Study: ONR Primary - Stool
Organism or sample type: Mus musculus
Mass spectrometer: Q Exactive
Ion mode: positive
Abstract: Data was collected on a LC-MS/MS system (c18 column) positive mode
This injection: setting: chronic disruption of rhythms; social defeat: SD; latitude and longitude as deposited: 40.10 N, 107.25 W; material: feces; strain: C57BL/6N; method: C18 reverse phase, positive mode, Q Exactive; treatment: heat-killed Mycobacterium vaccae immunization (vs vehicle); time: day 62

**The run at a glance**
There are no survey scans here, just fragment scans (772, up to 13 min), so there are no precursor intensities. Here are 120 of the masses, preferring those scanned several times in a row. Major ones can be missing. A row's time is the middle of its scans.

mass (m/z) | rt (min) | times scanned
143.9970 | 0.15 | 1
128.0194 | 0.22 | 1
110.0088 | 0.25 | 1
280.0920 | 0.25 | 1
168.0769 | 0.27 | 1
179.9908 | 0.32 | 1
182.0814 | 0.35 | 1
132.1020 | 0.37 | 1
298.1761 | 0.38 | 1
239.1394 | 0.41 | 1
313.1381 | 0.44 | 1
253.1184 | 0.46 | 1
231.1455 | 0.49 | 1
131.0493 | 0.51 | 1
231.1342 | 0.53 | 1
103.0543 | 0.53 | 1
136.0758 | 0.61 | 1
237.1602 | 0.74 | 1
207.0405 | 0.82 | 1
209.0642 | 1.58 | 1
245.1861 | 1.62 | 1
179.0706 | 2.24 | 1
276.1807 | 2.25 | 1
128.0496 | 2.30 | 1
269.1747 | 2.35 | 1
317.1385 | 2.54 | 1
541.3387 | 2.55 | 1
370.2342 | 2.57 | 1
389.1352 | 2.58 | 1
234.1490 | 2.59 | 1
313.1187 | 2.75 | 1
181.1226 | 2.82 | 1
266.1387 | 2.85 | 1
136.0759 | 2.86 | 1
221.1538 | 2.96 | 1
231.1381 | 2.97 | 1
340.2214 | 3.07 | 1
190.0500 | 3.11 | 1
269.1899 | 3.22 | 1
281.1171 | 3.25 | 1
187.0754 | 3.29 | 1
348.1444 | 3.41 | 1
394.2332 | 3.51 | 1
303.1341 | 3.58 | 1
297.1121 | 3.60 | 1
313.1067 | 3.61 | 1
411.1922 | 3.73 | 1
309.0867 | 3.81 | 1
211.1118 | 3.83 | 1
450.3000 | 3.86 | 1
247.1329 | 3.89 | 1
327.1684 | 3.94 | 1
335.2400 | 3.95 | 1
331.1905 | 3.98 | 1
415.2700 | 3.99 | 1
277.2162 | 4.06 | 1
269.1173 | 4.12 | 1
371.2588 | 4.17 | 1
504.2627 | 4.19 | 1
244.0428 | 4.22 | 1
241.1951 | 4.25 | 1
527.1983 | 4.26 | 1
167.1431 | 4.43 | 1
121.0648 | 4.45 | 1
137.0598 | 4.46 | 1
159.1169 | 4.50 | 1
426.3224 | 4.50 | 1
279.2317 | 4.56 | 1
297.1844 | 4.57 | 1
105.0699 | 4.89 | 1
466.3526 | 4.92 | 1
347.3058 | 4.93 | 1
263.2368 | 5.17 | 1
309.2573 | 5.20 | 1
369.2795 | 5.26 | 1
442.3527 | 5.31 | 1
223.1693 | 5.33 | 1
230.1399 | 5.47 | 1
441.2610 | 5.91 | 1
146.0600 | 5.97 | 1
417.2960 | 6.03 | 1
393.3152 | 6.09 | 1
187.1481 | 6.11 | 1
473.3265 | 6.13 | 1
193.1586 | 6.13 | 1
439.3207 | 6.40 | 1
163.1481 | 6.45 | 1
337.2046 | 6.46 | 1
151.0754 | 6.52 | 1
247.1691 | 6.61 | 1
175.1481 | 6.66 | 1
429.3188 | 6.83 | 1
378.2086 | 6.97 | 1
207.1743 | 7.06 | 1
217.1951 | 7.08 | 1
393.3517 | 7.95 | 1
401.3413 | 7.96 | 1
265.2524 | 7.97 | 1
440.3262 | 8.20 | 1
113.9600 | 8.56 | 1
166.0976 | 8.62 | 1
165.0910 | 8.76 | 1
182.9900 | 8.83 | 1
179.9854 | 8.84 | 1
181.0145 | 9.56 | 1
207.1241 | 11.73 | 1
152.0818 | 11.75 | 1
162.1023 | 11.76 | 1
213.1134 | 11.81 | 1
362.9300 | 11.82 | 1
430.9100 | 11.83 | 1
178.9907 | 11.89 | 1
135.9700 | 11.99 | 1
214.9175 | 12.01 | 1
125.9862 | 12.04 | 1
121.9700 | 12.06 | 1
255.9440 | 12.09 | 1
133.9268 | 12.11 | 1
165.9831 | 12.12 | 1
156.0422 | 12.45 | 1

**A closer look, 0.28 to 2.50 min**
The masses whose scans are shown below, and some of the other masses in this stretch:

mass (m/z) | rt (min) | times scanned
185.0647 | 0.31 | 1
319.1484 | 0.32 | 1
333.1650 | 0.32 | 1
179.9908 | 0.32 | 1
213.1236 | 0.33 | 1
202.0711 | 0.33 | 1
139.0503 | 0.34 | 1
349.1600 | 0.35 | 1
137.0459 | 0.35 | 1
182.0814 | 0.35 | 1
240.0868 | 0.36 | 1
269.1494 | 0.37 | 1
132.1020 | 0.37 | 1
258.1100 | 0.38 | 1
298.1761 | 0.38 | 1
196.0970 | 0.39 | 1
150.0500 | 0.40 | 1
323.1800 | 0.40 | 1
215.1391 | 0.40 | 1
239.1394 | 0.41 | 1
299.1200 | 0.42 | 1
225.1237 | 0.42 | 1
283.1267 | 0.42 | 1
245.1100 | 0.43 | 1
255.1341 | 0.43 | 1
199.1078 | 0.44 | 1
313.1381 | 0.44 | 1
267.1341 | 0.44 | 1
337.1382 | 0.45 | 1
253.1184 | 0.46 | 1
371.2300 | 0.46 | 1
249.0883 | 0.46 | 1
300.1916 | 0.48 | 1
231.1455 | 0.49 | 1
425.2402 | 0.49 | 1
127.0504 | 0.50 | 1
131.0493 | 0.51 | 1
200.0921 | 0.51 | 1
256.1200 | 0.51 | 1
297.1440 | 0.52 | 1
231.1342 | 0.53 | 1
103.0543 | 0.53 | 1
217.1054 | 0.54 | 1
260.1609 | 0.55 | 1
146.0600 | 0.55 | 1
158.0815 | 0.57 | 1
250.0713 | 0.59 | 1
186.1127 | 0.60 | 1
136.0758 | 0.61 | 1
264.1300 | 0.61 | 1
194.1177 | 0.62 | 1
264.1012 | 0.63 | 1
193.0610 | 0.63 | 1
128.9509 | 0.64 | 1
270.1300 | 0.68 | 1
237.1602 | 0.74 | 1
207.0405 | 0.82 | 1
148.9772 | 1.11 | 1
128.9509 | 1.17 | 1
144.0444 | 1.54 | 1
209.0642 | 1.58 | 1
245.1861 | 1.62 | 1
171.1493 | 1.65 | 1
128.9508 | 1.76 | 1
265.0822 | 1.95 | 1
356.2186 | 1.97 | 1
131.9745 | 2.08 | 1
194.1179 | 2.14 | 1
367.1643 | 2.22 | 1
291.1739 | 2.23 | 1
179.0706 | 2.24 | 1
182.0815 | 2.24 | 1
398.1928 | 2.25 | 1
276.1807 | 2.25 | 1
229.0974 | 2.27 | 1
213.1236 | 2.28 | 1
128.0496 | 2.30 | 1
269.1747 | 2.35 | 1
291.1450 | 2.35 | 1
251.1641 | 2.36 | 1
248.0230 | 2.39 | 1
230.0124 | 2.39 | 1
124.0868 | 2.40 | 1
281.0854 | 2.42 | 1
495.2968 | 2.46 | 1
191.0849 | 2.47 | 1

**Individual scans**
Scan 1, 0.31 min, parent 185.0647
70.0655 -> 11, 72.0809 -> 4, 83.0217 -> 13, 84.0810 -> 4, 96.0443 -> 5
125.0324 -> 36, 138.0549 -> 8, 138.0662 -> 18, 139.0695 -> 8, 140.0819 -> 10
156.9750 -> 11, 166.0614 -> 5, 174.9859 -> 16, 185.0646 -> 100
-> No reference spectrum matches. Formula: undetermined.

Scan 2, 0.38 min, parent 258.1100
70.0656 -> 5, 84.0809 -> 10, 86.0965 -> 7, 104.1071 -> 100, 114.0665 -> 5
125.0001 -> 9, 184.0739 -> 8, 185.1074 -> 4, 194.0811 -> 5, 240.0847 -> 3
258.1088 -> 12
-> C8H21NO6P, [M]+: Glycero-3-phosphocholine or an isomer (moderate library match). C[N+](C)(C)CCOP(=O)(O)OCC(O)CO.
Peak formulas, by exact mass: 86.0965 C5H12N+ loss of C3H9O6P; 104.1071 C5H14NO+ loss of C3H7O5P; 125.0001 C2H6O4P+ loss of C6H15NO2; 184.0739 C5H15NO4P+ loss of C3H6O2; 258.1088 C8H21NO6P+ (precursor)

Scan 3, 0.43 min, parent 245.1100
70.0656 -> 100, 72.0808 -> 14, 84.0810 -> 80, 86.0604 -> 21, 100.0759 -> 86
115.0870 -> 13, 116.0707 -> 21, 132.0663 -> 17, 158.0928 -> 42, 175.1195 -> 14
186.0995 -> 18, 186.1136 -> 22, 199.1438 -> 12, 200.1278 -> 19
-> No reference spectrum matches. Formula: undetermined. Fragments with one fitting formula: 132.0663 C5H10NO3+, 116.0707 C5H10NO2+, 115.0870 C5H11N2O+, 100.0759 C5H10NO+, 86.0604 C4H8NO+, 84.0810 C5H10N+, 72.0808 C4H10N+, 70.0656 C4H8N+. Possible markers: 84.0810 (lysine or pipecolate immonium), 70.0656 (proline immonium).

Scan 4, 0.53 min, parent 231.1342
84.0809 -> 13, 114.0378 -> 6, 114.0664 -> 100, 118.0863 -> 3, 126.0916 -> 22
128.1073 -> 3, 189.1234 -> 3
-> Ion formula probably C10H19N2O4+.

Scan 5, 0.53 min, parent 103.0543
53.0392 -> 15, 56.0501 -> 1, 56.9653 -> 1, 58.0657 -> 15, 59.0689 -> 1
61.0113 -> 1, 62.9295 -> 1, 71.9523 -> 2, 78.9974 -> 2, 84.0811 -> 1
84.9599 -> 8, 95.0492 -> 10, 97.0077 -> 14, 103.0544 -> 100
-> Ion formula C8H7+; adduct and structure open. This scan alone may not settle the call.

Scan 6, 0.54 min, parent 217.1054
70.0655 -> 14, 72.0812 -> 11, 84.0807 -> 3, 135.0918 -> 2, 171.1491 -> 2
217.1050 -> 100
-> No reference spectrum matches. Formula: undetermined. Fragments with one fitting formula: 135.0918 C8H11N2+, 84.0807 C5H10N+, 72.0812 C4H10N+, 70.0655 C4H8N+. Possible markers: 84.0807 (lysine or pipecolate immonium), 70.0655 (proline immonium).

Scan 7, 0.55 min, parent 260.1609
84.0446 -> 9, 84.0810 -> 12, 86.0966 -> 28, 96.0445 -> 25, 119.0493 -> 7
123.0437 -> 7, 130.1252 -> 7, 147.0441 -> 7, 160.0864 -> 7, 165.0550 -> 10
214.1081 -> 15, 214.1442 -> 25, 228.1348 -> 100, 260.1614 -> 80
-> Ion C11H22N3O4+, likely [M+H]+ of C11H21N3O4; structure open. This scan alone may not settle the call. (p = 0.89).
Peak formulas, by exact mass: 84.0446 C4H6NO+ loss of C7H16N2O3; 84.0810 C5H10N+ loss of C6H12N2O4; 86.0966 C5H12N+ loss of C6H10N2O4; 96.0445 C5H6NO+ loss of C6H16N2O3; 119.0493 C8H7O+; 123.0437 C7H7O2+; 160.0864 C9H10N3+; 214.1081 C10H16NO4+ loss of CH6N2; 228.1348 C10H18N3O3+ loss of CH4O; 260.1614 C11H22N3O4+ (precursor)

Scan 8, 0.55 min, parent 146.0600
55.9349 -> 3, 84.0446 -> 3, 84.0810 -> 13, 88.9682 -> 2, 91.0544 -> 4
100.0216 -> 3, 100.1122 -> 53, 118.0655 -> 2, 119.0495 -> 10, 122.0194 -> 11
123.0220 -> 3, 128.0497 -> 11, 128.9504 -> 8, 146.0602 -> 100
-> Ion formula C9H8NO+; adduct and structure open.

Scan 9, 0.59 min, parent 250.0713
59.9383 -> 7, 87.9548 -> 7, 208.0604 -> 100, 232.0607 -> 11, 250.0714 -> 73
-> Ion C12H12NO5+, likely [M+H]+ of C12H11NO5; structure open. (p = 0.76).
Structure candidates for C12H11NO5 [M+H]+, most likely first: N-(7-hydroxy-8-methoxy-2-oxochromen-3-yl)acetamide, COc1c(O)ccc2cc(NC(C)=O)c(=O)oc12, p=0.11; (7-hydroxy-4-methoxy-2-oxo-1H-quinolin-3-yl) acetate, COc1c(OC(C)=O)c(=O)[nH]c2cc(O)ccc12, p=0.05; (7-methoxy-2-methyl-4-oxo-3,1-benzoxazin-6-yl) acetate, COc1cc2nc(C)oc(=O)c2cc1OC(C)=O, p=0.04; other, p=0.80
Peak formulas, by exact mass: 208.0604 C10H10NO4+ loss of C2H2O; 232.0607 C12H10NO4+ loss of H2O; 250.0714 C12H12NO5+ (precursor)

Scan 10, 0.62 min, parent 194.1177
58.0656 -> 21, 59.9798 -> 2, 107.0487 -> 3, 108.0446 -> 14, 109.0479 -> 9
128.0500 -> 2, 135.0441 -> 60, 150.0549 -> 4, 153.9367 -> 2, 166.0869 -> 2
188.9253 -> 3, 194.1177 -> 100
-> [M]+ of C11H16NO2; best candidate, uncertain: (4-carboxyphenyl)methyl-trimethylazanium, C[N+](C)(C)Cc1ccc(C(=O)O)cc1. (p = 0.55).
Structure candidates for C11H16NO2 [M]+, most likely first: (4-carboxyphenyl)methyl-trimethylazanium, C[N+](C)(C)Cc1ccc(C(=O)O)cc1, p=0.55; (3-carboxyphenyl)methyl-trimethylazanium, C[N+](C)(C)Cc1cccc(C(=O)O)c1, p=0.06; other, p=0.39
Peak formulas, by exact mass: 58.0656 C3H8N+ loss of C8H8O2; 107.0487 C7H7O+ loss of C4H9NO; 108.0446 C6H6NO+ loss of C5H10O; 135.0441 C8H7O2+ loss of C3H9N; 150.0549 C8H8NO2+ loss of C3H8; 194.1177 C11H16NO2+ (precursor)

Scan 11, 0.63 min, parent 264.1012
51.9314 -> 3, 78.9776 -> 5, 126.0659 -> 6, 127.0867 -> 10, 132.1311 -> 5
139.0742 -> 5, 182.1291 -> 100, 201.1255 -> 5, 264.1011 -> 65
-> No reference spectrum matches. Candidate ion formulas, none certain: C9H18N3O4S+, score 0.43. Fragments with one fitting formula: 127.0867 C6H11N2O+, 126.0659 C5H8N3O+.

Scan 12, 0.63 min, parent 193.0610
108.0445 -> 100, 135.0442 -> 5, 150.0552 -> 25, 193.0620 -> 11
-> Level 4: C9H8N2O3 | [M+H]+.
Peak formulas, by exact mass: 108.0445 C6H6NO+ loss of C3H3NO2; 135.0442 C8H7O2+ loss of CH2N2O; 150.0552 C8H8NO2+ loss of HNCO; 193.0620 C9H9N2O3+ (precursor)

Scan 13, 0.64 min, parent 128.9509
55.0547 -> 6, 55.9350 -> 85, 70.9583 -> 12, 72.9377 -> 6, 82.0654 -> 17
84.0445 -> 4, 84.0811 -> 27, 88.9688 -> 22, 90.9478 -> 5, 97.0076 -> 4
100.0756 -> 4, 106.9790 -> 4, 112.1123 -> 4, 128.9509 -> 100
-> Likely inorganic or metal-containing ion. (p = 0.80)

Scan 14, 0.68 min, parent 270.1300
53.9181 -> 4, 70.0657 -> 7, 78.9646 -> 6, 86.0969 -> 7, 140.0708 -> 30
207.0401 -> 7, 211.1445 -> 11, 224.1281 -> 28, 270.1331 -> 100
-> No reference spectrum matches. Formula: undetermined. Fragments with one fitting formula: 86.0969 C5H12N+, 70.0657 C4H8N+. Possible markers: 86.0969 (leucine or isoleucine immonium), 70.0657 (proline immonium).

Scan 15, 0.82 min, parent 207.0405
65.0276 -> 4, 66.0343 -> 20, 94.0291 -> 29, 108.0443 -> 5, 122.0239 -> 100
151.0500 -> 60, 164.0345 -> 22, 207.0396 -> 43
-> Ion C9H7N2O4+, likely [M+H]+ of C9H6N2O4; structure open. (p = 0.92).
Peak formulas, by exact mass: 66.0343 C4H4N+ loss of C5H3NO4; 94.0291 C5H4NO+ loss of C4H3NO3; 108.0443 C6H6NO+ loss of C3HNO3; 122.0239 C6H4NO2+ loss of C3H3NO2; 151.0500 C7H7N2O2+ loss of C2O2; 164.0345 C8H6NO3+ loss of HNCO; 207.0396 C9H7N2O4+ (precursor)

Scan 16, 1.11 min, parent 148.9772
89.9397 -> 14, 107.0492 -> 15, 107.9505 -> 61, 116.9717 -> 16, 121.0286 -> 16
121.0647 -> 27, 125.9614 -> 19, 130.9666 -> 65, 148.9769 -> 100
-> Likely inorganic or metal-containing ion. (p = 0.80)

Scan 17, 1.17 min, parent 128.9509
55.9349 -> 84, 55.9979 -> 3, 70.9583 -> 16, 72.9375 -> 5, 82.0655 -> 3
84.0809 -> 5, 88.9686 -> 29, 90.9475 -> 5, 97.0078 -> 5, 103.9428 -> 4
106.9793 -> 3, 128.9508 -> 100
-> Likely inorganic or metal-containing ion. (p = 0.80)

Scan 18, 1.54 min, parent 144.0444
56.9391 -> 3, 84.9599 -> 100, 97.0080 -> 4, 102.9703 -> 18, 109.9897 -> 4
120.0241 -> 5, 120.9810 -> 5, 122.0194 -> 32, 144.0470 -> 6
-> Ion formula probably C9H6NO+. This scan alone may not settle the call. Much of the strong signal is not assigned to this ion.

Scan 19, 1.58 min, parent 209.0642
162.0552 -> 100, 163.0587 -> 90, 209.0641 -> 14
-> Ion formula C10H10NO4+; adduct and structure open. What was isolated is the M+1 isotope of that ion. (p = 0.94)

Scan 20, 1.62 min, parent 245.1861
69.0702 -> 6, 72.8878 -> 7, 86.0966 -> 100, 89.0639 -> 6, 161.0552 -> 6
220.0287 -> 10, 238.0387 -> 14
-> Ion C12H25N2O3+, likely [M+H]+ of C12H24N2O3; structure open. (p = 0.82).
Structure candidates for C12H24N2O3 [M+H]+, most likely first: H-Leu-Ile-OH, CCC(C)C(NC(=O)C(N)CC(C)C)C(=O)O, p=0.16; Leucylleucine, CC(C)CC(N)C(=O)NC(CC(C)C)C(=O)O, p=0.06; H-Ile-Leu-OH, CCC(C)C(N)C(=O)NC(CC(C)C)C(=O)O, p=0.05; other, p=0.73
Peak formulas, by exact mass: 69.0702 C5H9+ loss of C7H16N2O3; 86.0966 C5H12N+ loss of C7H13NO3

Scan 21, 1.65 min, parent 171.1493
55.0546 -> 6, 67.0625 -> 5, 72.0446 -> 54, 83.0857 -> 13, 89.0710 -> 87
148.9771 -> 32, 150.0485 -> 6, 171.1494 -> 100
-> Ion C9H19N2O+, likely [M+H]+ of C9H18N2O; structure open. (p = 0.89).
Structure candidates for C9H18N2O [M+H]+, most likely first: 3-Cyclohexyl-1,1-dimethylurea, CN(C)C(=O)NC1CCCCC1, p=0.28; other, p=0.72
Peak formulas, by exact mass: 55.0546 C4H7+ loss of C5H12N2O; 72.0446 C3H6NO+ loss of C6H13N; 83.0857 C6H11+ loss of C3H8N2O; 89.0710 C3H9N2O+ loss of C6H10; 171.1494 C9H19N2O+ (precursor)

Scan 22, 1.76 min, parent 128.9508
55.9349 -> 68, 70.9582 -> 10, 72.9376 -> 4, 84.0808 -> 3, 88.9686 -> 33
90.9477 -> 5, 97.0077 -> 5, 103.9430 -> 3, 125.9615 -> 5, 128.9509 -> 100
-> Likely inorganic or metal-containing ion. (p = 0.80)

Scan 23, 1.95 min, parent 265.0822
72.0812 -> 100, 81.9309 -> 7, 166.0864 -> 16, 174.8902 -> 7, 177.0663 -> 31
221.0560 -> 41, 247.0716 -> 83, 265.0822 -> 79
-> Ion formula probably C12H13N2O5+. (p = 0.64).
Peak formulas, by exact mass: 166.0864 C9H12NO2+ loss of C3HNO3; 177.0663 C9H9N2O2+ loss of C3H4O3; 221.0560 C10H9N2O4+ loss of C2H4O; 247.0716 C12H11N2O4+ loss of H2O; 265.0822 C12H13N2O5+ (precursor)

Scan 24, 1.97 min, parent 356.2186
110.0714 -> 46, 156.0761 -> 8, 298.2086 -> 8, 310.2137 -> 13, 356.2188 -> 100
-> Ion C17H30N3O5+, likely [M+H]+ of C17H29N3O5; structure open. (p = 0.70). Likely class: Carboxylic acids and derivatives.
Structure candidates for C17H29N3O5 [M+H]+, most likely first: N(alpha)-acetyl-N(tele)-(1,4-dihydroxynonan-3-yl)-histidine, CCCCCC(O)C(CCO)n1cnc(CC(NC(C)=O)C(=O)O)c1, p=0.12; COC(CCCCCCCC(=O)NC(Cc1cnc[nH]1)C(=O)O)OC (in silico), p=0.06; other, p=0.82
Peak formulas, by exact mass: 110.0714 C5H8N3+; 156.0761 C6H10N3O2+; 310.2137 C16H28N3O3+ loss of CH2O2; 356.2188 C17H30N3O5+ (precursor)

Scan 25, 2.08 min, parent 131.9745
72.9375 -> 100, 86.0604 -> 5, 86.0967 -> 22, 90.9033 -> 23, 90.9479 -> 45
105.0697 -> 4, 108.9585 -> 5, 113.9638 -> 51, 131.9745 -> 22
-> Probably not a sample metabolite as such: iron adduct ion, FeC2H6NO2+. (p = 0.97)

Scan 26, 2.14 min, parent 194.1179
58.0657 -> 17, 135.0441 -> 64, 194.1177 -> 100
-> [M]+ of C11H16NO2; best candidate, uncertain: (4-carboxyphenyl)methyl-trimethylazanium, C[N+](C)(C)Cc1ccc(C(=O)O)cc1. (p = 0.58).
Structure candidates for C11H16NO2 [M]+, most likely first: (4-carboxyphenyl)methyl-trimethylazanium, C[N+](C)(C)Cc1ccc(C(=O)O)cc1, p=0.58; (3-carboxyphenyl)methyl-trimethylazanium, C[N+](C)(C)Cc1cccc(C(=O)O)c1, p=0.06; other, p=0.36
Peak formulas, by exact mass: 58.0657 C3H8N+ loss of C8H8O2; 135.0441 C8H7O2+ loss of C3H9N; 194.1177 C11H16NO2+ (precursor)

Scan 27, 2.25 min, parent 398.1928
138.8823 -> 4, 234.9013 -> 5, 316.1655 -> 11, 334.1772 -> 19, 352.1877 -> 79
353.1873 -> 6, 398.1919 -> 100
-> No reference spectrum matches. Candidate ion formulas, none certain: C18H28N3O7+, score 0.59. The first would be C18H27N3O7 as [M+H]+. If C18H28N3O7+: assigned product ions: 352.1877 C17H26N3O5+, 334.1772 C17H24N3O4+, 316.1655 C17H22N3O3+. Precursor loses CH2O2 to 352.1877, CH2O2 + H2O to 334.1772.

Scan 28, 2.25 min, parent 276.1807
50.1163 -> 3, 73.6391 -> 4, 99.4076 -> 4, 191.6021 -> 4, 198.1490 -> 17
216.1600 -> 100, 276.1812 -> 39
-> Ion C13H26NO5+, likely [M+H]+ of C13H25NO5; structure open. (p = 0.96).
Peak formulas, by exact mass: 198.1490 C11H20NO2+ loss of C2H6O3; 216.1600 C11H22NO3+ loss of C2H4O2; 276.1812 C13H26NO5+ (precursor)

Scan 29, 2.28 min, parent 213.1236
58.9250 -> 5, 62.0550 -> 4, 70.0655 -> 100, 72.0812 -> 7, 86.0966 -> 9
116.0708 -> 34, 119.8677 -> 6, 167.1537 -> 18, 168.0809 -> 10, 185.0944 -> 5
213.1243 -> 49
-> Tentatively Pro-Pro, O=C(O)C1CCCN1C(=O)C1CCCN1 or a related isomer (C10H16N2O3, [M+H]+). (p = 0.58).
Peak formulas, by exact mass: 70.0655 C4H8N+ loss of C6H9NO3; 72.0812 C4H10N+ loss of C6H7NO3; 86.0966 C5H12N+ loss of C5H5NO3; 116.0708 C5H10NO2+ loss of C5H7NO; 213.1243 C10H17N2O3+ (precursor)

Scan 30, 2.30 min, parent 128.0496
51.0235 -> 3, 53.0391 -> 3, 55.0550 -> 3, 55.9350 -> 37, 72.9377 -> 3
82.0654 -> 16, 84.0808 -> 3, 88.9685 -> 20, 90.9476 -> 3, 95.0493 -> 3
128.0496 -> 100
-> Ion formula C9H6N+; adduct and structure open. This ion alone may not settle the call.

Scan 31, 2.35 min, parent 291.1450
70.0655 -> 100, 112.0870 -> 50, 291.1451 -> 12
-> Ion formula probably C14H19N4O3+. This scan alone may not settle the call. (p = 0.70).
Peak formulas, by exact mass: 70.0655 C4H8N+; 112.0870 C5H10N3+ loss of C9H9NO3; 291.1451 C14H19N4O3+ (precursor)

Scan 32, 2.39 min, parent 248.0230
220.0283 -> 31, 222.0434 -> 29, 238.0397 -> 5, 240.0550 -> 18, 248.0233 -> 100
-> Likely metal adduct ion. (p = 0.59)

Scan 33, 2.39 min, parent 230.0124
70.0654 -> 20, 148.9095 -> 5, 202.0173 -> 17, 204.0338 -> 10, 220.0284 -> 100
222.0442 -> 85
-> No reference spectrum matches. Formula: undetermined. Precursor loses CO to 202.0173.

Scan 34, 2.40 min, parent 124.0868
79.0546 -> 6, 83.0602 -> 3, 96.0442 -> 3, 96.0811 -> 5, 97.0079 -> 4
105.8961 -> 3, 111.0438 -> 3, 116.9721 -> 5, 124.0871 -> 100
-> Ion formula C6H10N3+; adduct and structure open.

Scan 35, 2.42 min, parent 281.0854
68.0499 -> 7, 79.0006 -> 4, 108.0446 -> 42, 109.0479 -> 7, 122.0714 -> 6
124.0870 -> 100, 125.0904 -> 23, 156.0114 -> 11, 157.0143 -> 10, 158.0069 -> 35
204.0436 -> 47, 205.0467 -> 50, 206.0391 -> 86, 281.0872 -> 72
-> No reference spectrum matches. Formula: undetermined. Fragments with one fitting formula: 124.0870 C6H10N3+, 122.0714 C6H8N3+, 68.0499 C4H6N+.

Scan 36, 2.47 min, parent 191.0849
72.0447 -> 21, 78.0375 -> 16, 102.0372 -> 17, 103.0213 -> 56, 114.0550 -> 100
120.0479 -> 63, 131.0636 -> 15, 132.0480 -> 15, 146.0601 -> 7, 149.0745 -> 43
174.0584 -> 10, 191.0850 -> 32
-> Ion C7H15N2O2S+, likely [M+H]+ of C7H14N2O2S; structure open. (p = 0.90).
Structure candidates for C7H14N2O2S [M+H]+, most likely first: S-[2-(3-aminopropanoylamino)ethyl] ethanethioate, CC(=O)SCCNC(=O)CCN, p=0.38; CC(=O)NCCC(=O)SCCN (in silico), p=0.04; other, p=0.58
Peak formulas, by exact mass: 72.0447 C3H6NO+ loss of C4H9NOS; 78.0375 C2H8NS+ loss of C5H7NO2; 102.0372 C4H8NS+ loss of C3H7NO2; 103.0213 C4H7OS+ loss of C3H8N2O; 114.0550 C5H8NO2+ loss of C2H7NS; 120.0479 C4H10NOS+ loss of C3H5NO; 131.0636 C5H11N2S+ loss of C2H4O2; 132.0480 C5H10NOS+ loss of C2H5NO; 149.0745 C5H13N2OS+ loss of C2H2O; 174.0584 C7H12NO2S+ loss of NH3; 191.0850 C7H15N2O2S+ (precursor)

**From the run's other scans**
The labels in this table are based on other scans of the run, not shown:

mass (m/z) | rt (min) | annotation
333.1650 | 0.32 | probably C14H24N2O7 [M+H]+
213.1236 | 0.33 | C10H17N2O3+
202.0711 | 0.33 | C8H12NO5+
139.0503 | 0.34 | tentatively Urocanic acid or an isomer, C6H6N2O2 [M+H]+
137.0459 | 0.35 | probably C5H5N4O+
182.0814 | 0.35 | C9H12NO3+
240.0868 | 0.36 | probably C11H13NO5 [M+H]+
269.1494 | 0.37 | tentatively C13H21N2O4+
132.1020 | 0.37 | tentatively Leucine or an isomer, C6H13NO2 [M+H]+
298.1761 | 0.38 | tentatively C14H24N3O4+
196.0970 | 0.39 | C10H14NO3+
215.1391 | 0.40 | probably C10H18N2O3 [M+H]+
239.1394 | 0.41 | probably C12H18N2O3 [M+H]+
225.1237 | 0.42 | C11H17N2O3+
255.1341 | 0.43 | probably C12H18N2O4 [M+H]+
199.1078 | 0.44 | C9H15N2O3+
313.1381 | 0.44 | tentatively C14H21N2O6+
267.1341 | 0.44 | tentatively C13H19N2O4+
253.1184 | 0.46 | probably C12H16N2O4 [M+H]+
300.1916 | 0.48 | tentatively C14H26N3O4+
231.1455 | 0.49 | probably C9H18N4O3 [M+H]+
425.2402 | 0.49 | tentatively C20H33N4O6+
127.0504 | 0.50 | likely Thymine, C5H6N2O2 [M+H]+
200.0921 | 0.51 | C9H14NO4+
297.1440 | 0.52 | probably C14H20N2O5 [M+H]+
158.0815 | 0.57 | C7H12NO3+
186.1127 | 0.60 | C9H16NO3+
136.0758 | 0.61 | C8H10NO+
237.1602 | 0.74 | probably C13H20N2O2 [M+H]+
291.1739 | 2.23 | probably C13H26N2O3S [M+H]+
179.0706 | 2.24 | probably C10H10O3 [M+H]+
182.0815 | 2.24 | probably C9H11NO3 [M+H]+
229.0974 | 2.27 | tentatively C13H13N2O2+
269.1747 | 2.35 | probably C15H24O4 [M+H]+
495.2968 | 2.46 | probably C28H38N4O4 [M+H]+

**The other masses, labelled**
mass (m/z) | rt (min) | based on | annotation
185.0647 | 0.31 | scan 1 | not assigned
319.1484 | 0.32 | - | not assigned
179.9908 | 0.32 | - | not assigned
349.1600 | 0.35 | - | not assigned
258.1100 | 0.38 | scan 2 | tentatively Glycero-3-phosphocholine or an isomer, C8H21NO6P [M]+
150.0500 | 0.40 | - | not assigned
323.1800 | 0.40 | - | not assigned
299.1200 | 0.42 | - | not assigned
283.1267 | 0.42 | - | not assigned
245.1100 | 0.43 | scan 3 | not assigned
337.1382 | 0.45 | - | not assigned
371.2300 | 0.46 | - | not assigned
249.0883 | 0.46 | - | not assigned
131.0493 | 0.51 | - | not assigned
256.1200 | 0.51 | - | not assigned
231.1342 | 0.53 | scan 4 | tentatively C10H19N2O4+
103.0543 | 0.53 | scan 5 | probably C8H7+
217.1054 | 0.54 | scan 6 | not assigned
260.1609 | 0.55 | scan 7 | probably C11H21N3O4 [M+H]+
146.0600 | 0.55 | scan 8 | probably C9H8NO+
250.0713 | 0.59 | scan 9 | probably C12H11NO5 [M+H]+
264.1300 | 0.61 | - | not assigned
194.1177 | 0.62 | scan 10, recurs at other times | tentatively (4-carboxyphenyl)methyl-trimethylazanium, C11H16NO2 [M]+, usually a lab contaminant (perhaps background, or a peak's tail)
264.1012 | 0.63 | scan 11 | not assigned
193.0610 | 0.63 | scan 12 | probably C9H8N2O3 [M+H]+
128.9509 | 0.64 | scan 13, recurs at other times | probably an inorganic or metal-containing ion (perhaps background, or a peak's tail)
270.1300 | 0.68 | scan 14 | not assigned
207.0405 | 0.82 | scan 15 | probably C9H6N2O4 [M+H]+
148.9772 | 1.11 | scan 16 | probably an inorganic or metal-containing ion
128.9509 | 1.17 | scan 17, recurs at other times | probably an inorganic or metal-containing ion (perhaps background, or a peak's tail)
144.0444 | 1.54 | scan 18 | tentatively C9H6NO+ (the spectrum may be mixed)
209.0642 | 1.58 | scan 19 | perhaps an isotope peak of C10H10NO4+
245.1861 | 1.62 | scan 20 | probably C12H24N2O3 [M+H]+
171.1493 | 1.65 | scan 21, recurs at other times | probably C9H18N2O [M+H]+ (perhaps background, or a peak's tail)
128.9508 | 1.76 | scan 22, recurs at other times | probably an inorganic or metal-containing ion (perhaps background, or a peak's tail)
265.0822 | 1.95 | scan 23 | tentatively C12H13N2O5+
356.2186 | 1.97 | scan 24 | probably C17H29N3O5 [M+H]+
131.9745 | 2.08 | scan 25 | probably an iron adduct ion
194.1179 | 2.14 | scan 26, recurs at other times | tentatively (4-carboxyphenyl)methyl-trimethylazanium, C11H16NO2 [M]+, usually a lab contaminant (perhaps background, or a peak's tail)
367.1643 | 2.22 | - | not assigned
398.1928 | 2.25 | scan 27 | not assigned
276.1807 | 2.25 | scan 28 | probably C13H25NO5 [M+H]+
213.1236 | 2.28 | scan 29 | tentatively Pro-Pro or an isomer, C10H16N2O3 [M+H]+
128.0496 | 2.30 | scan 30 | probably C9H6N+
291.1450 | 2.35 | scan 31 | tentatively C14H19N4O3+
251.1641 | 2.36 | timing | probably [M+H-H2O]+ of the molecule that gives 269.1747 (C15H24O4)
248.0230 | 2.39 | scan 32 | probably a metal adduct ion
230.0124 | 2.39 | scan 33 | not assigned
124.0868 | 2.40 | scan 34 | probably C6H10N3+
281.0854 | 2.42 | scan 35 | not assigned
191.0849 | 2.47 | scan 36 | probably C7H14N2O2S [M+H]+

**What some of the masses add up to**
- At 2.35 min, 2 masses probably come from one molecule, C15H24O4: 269.1747 [M+H]+ and 251.1641 [M+H-H2O]+.